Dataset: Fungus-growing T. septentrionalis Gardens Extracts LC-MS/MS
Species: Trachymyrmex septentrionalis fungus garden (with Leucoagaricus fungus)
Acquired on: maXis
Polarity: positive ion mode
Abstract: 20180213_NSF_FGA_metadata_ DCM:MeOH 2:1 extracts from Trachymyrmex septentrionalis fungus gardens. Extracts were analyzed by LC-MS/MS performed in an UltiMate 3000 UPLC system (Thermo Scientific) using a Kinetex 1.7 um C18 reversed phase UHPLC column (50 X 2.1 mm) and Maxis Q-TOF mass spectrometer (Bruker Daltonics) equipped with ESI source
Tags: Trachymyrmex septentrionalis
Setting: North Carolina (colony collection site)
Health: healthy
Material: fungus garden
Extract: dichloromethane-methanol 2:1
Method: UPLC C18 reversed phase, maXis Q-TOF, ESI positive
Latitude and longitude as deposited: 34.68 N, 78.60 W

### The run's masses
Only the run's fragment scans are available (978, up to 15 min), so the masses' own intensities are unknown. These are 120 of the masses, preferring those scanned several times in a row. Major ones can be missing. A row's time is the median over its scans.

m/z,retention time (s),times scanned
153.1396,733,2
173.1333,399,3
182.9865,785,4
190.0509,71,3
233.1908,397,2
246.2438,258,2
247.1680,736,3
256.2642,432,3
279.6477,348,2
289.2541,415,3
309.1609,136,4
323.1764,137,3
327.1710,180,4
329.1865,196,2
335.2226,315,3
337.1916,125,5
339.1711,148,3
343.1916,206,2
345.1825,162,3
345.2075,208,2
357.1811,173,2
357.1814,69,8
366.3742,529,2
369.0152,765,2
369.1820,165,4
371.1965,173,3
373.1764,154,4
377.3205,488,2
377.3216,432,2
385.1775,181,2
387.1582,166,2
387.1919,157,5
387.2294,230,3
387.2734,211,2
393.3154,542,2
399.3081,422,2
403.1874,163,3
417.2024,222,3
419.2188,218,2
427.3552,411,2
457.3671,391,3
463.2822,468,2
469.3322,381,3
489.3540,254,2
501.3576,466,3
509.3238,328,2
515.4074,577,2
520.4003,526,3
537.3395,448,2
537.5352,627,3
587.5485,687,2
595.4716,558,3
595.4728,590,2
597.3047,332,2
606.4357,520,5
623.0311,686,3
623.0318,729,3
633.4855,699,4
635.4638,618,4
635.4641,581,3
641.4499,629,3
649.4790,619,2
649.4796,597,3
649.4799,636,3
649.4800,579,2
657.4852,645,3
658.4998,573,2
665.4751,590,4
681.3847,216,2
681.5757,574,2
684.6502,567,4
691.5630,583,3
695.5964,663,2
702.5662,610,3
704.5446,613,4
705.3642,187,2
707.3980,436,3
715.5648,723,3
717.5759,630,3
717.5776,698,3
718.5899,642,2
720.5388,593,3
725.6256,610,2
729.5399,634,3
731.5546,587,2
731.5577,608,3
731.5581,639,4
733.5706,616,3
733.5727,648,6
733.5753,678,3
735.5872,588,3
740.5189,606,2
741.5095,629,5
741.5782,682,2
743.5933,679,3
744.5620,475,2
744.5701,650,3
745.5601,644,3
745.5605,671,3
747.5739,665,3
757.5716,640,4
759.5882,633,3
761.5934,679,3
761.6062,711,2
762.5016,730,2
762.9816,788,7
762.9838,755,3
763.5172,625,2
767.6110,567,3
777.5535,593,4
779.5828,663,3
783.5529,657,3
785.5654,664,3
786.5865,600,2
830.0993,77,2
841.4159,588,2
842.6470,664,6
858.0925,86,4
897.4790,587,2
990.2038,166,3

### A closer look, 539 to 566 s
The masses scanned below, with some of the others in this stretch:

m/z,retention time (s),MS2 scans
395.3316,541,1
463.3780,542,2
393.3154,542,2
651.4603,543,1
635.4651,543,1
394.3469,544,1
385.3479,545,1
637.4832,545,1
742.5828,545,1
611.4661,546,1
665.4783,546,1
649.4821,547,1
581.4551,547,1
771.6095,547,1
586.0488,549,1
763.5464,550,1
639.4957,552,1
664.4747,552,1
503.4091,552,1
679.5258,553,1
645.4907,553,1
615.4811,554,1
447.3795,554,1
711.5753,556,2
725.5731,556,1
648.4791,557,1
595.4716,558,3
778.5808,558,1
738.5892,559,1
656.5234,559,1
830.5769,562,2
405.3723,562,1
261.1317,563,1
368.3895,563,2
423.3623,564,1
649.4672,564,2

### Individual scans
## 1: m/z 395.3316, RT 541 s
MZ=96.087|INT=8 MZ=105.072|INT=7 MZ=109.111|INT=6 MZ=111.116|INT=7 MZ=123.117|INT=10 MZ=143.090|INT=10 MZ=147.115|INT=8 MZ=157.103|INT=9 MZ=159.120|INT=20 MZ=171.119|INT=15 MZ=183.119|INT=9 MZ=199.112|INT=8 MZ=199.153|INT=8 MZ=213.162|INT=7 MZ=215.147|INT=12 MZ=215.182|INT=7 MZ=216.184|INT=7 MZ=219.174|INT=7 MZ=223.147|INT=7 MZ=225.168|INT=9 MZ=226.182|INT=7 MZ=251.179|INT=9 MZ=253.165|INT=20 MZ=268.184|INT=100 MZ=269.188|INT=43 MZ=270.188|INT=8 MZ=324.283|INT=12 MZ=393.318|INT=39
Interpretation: By mass alone: 123.117 C9H15+, 111.116 C8H15+.

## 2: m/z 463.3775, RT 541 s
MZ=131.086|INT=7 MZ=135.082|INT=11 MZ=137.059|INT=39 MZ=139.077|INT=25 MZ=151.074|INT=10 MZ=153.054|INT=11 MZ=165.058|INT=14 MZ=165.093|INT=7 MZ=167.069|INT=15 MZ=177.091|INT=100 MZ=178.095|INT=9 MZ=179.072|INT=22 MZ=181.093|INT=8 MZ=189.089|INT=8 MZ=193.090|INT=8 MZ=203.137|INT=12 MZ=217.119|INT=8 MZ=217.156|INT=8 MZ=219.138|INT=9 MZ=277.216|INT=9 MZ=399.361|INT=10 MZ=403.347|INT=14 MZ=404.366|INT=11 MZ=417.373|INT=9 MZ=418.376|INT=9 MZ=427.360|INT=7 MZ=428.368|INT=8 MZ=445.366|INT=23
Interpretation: The ion is C29H51O4+. This scan alone may not settle the call.
Fragment ions:
131.086: C10H11+
135.082: C9H11O+
137.059: C8H9O2+
153.054: C8H9O3+
177.091: C11H13O2+
219.138: C14H19O2+
277.216: C18H29O2+ (loss of C11H22O2)
399.361: C28H47O+ (loss of CH2O2 + H2O)
404.366: C27H48O2+•
417.373: C28H49O2+ (loss of CH2O2)
427.360: C29H47O2+ (loss of 2 H2O)
445.366: C29H49O3+ (loss of H2O)
Possible structures for C29H50O4 [M+H]+ (probability):
Alpha-Tocospiro A, CC(=O)C1(O)C(C)=C(C)C(=O)C12CCC(C)(CCCC(C)CCCC(C)CCCC(C)C)O2: 0.24
(3beta,22R,23R,24S)-3,22,23-Trihydroxystigmastan-6-one, CCC(C(C)C)C(O)C(O)C(C)C1CCC2C3CC(=O)C4CC(O)CCC4(C)C3CCC12C: 0.04
CC(=O)C12OC(C)(CCCC(C)CCCC(C)CCCC(C)C)CCC1(O)C(=O)C(C)=C2C: 0.04
something else: 0.68

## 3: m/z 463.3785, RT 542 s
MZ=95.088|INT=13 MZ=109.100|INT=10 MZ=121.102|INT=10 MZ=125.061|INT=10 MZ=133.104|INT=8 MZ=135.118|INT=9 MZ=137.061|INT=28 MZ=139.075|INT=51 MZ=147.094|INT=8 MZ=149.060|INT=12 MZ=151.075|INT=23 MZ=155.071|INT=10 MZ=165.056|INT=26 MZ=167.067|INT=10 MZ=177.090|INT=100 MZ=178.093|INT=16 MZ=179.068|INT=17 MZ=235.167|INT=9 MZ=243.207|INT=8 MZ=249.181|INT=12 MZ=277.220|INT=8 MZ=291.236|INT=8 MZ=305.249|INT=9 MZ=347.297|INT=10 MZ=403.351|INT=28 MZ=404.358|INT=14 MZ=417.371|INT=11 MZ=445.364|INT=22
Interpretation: The ion is C29H51O4+.
Fragment ions:
109.100: C8H13+
121.102: C9H13+
125.061: C7H9O2+
135.118: C10H15+
137.061: C8H9O2+
139.075: C8H11O2+
149.060: C9H9O2+
151.075: C9H11O2+
155.071: C8H11O3+
165.056: C9H9O3+
177.090: C11H13O2+
305.249: C20H33O2+ (loss of C9H18O2)
347.297: C23H39O2+ (loss of C6H12O2)
417.371: C28H49O2+ (loss of CH2O2)
Possible structures for C29H50O4 [M+H]+ (probability):
Alpha-Tocospiro A, CC(=O)C1(O)C(C)=C(C)C(=O)C12CCC(C)(CCCC(C)CCCC(C)CCCC(C)C)O2: 0.29
(3beta,22R,23R,24S)-3,22,23-Trihydroxystigmastan-6-one, CCC(C(C)C)C(O)C(O)C(C)C1CCC2C3CC(=O)C4CC(O)CCC4(C)C3CCC12C: 0.05
CC(=O)C12OC(C)(CCCC(C)CCCC(C)CCCC(C)C)CCC1(O)C(=O)C(C)=C2C: 0.05
something else: 0.61

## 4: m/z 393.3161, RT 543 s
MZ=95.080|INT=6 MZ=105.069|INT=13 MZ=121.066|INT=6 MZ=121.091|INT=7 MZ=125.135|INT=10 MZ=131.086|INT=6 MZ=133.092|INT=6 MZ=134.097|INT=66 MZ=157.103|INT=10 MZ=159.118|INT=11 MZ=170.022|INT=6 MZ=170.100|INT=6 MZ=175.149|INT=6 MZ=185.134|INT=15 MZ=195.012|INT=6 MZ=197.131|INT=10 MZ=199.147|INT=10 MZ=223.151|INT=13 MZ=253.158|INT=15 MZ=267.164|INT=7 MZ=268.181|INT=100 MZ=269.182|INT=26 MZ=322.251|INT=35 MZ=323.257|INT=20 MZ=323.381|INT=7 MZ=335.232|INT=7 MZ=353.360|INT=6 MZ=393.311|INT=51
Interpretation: By mass alone: 159.118 C12H15+, 134.097 C9H12N+, 131.086 C10H11+, 121.066 C8H9O+.

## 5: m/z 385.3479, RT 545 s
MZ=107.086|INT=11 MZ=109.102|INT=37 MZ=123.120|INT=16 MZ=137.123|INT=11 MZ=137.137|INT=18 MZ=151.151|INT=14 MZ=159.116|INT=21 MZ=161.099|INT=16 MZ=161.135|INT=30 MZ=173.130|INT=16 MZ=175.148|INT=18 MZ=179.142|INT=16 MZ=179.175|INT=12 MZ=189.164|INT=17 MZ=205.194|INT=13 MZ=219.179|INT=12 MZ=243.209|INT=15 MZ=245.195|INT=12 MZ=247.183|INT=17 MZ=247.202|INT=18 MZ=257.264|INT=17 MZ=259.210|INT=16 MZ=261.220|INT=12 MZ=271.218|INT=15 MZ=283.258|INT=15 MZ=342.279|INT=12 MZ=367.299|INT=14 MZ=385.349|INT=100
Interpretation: By mass alone: 109.102 C8H13+, 107.086 C8H11+.

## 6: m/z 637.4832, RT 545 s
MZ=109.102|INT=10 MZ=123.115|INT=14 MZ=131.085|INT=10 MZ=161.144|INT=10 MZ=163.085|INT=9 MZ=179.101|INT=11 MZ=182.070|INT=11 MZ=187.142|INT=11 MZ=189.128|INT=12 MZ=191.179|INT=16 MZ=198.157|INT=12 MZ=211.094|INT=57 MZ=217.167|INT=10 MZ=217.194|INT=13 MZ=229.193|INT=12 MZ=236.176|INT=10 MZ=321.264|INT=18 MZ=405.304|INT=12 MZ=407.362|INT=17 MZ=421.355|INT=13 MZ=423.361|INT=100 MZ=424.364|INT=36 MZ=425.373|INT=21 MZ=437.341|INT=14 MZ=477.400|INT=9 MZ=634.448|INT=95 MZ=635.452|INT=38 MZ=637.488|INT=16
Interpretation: By mass alone: 109.102 C8H13+.

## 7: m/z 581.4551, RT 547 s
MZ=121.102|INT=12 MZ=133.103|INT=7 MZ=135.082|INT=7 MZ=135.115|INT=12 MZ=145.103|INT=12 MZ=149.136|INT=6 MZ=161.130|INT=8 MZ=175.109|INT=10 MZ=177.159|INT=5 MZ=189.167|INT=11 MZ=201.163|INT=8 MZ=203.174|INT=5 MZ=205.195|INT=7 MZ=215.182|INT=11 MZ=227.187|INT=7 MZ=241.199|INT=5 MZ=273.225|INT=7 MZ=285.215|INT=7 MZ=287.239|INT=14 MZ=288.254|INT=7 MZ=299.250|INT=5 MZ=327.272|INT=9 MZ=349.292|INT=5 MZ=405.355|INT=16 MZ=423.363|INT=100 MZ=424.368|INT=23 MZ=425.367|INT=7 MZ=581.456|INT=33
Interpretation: Best ion formula, uncertain: C38H61O4+.
Fragment ions:
121.102: C9H13+
201.163: C15H21+
205.195: C15H25+
287.239: C20H31O+
405.355: C30H45+ (loss of C8H16O4)
423.363: C30H47O+ (loss of C8H14O3)
581.456: C38H61O4+ precursor

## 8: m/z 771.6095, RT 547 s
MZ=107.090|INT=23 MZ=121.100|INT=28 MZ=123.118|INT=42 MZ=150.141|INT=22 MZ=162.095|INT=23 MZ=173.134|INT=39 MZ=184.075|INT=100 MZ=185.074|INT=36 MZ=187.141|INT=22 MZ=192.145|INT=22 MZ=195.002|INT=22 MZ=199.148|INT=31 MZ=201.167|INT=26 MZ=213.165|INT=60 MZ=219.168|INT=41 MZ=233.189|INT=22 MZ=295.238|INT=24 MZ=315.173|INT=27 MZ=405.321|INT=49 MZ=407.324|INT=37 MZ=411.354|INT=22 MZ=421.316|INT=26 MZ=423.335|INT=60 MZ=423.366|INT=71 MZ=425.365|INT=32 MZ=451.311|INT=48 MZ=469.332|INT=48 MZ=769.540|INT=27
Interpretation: By mass alone: 173.134 C13H17+, 123.118 C9H15+.

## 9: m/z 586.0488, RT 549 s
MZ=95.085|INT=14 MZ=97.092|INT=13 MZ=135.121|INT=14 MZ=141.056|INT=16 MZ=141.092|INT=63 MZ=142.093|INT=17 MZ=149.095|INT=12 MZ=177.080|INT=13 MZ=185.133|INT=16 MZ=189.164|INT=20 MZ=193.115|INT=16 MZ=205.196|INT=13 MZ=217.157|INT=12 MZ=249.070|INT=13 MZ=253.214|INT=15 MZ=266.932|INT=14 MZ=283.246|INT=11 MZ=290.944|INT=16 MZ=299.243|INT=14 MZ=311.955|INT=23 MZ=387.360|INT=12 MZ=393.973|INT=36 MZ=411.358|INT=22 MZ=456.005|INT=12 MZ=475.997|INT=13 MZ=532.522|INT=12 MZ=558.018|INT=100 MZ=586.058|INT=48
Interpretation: Precursor loses C2H4 to 558.018.

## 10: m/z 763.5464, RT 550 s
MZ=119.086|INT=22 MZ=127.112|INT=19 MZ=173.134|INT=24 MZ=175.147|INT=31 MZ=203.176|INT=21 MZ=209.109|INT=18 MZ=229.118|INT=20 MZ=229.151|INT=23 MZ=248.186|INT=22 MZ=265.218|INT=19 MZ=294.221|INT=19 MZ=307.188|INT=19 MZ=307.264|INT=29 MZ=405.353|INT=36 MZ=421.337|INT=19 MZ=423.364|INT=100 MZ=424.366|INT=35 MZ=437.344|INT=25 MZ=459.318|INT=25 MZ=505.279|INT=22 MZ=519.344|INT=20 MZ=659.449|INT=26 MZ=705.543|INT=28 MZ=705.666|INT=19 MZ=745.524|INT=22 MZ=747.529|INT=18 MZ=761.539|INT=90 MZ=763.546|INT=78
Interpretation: By mass alone: 173.134 C13H17+, 119.086 C9H11+.

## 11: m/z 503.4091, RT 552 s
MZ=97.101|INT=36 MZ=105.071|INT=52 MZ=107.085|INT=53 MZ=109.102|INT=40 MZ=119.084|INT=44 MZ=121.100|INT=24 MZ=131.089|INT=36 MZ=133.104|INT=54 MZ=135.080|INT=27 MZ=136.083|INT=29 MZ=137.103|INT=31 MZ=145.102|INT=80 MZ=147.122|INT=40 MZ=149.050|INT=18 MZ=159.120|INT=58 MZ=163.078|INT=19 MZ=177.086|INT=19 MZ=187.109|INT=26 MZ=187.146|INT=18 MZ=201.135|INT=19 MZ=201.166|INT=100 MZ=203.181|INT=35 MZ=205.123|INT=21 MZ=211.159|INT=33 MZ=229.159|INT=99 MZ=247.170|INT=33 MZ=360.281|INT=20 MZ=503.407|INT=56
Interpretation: Best ion formula, uncertain: C32H55O4+.

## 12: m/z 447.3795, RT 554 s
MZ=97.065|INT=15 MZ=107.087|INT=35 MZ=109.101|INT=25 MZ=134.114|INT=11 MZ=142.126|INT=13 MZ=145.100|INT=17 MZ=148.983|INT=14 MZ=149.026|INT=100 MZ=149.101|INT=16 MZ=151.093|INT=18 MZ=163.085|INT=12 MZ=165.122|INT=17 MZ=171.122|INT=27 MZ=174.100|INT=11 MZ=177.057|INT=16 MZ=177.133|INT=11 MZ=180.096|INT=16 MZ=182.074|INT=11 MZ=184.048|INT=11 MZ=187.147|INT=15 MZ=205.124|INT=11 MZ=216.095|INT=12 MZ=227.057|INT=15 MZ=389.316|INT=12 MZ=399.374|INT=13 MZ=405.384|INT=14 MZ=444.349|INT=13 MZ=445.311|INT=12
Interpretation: By mass alone: 109.101 C8H13+.

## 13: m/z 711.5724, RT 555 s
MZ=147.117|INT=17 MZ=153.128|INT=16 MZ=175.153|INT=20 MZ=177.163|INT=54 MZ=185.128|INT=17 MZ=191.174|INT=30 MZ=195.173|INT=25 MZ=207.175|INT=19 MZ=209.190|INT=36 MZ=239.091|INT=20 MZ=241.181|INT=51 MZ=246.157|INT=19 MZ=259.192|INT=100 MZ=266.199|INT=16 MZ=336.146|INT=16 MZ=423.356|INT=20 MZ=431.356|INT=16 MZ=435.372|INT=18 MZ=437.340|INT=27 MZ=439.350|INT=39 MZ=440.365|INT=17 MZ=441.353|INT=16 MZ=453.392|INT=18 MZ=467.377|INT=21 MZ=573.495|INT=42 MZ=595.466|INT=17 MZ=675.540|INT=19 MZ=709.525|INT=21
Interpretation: By mass alone: 153.128 C10H17O+, 147.117 C11H15+.

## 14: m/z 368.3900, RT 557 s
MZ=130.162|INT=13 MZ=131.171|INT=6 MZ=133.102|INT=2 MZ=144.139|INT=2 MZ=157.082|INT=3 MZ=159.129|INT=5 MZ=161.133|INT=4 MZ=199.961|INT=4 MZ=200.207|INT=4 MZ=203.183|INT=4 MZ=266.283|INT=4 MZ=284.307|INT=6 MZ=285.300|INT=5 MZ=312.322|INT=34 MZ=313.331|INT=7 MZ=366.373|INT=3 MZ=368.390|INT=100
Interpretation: Best ion formula, uncertain: C24H50NO+. This scan alone may not settle the call.

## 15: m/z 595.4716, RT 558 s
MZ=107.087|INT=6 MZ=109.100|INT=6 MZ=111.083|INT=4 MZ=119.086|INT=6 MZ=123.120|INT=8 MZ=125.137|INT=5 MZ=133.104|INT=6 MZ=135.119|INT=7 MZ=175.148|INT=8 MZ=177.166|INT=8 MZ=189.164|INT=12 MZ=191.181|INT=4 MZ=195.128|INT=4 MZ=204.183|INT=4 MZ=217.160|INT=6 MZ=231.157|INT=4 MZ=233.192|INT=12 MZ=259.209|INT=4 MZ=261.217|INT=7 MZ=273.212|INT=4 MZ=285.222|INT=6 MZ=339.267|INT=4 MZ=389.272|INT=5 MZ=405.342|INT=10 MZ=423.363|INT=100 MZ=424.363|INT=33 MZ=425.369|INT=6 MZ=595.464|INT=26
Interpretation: By mass alone: 119.086 C9H11+, 107.087 C8H11+.

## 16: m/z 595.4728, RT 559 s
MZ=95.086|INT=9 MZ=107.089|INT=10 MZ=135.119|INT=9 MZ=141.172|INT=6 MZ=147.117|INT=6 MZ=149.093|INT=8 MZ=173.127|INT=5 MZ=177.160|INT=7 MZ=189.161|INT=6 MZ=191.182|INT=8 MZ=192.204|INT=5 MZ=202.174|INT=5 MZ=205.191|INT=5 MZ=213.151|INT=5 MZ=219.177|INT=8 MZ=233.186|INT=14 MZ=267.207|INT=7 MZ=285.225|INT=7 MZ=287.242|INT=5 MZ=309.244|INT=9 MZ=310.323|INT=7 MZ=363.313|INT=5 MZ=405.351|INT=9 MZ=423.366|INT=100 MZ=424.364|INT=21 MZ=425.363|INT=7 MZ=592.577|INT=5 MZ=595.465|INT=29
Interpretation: By mass alone: 147.117 C11H15+, 95.086 C7H11+.

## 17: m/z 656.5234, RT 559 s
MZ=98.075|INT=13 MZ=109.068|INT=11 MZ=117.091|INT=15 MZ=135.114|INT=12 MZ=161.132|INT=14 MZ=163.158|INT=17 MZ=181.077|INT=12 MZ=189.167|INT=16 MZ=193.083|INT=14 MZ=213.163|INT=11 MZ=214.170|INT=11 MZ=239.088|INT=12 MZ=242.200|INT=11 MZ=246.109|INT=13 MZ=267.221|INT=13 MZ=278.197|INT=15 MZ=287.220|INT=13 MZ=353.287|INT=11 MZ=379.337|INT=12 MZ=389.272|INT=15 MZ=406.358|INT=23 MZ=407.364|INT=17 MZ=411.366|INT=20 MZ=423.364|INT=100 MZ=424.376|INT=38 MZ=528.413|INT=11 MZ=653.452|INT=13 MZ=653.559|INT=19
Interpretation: Best ion formula, uncertain: C41H70NO5+.
Fragment ions:
117.091: C6H13O2+
161.132: C12H17+
213.163: C16H21+
278.197: C13H28NO5+
287.220: C16H31O4+
353.287: C25H37O+
379.337: C28H43+
406.358: C30H46+•
407.364: C30H47+
423.364: C30H47O+
424.376: C26H50NO3+

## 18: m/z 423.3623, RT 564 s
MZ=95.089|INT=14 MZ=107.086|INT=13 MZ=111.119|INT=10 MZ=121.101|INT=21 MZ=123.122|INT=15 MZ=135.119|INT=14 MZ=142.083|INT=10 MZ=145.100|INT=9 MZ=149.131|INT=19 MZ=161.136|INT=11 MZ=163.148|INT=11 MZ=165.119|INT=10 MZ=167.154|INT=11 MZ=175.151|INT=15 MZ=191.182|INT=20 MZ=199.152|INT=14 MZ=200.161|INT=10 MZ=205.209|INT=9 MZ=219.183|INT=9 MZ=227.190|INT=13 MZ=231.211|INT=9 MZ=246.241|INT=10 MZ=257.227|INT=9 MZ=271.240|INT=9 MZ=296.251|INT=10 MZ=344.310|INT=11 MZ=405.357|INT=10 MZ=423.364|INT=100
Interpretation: Best ion formula, uncertain: C30H47O+.

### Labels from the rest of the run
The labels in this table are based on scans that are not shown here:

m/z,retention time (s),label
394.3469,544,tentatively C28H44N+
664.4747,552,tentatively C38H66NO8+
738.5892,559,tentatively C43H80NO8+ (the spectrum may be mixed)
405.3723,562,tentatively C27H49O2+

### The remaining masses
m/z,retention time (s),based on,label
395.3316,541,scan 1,unknown
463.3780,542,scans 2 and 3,probably C29H51O4+
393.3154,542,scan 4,unknown
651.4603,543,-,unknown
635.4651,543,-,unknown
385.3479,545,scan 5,unknown
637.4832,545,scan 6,unknown
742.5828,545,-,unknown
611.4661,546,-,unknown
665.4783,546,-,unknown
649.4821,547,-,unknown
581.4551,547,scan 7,tentatively C38H61O4+
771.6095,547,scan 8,unknown
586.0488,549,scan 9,unknown
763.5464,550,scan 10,unknown
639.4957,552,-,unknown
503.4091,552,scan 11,tentatively C32H55O4+
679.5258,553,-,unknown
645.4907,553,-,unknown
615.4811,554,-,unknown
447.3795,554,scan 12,unknown
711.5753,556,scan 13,unknown
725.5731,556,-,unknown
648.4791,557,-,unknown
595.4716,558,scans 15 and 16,unknown
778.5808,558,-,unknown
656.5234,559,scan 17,tentatively C41H70NO5+
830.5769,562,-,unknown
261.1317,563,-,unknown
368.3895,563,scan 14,tentatively C24H50NO+
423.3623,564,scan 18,tentatively C30H47O+
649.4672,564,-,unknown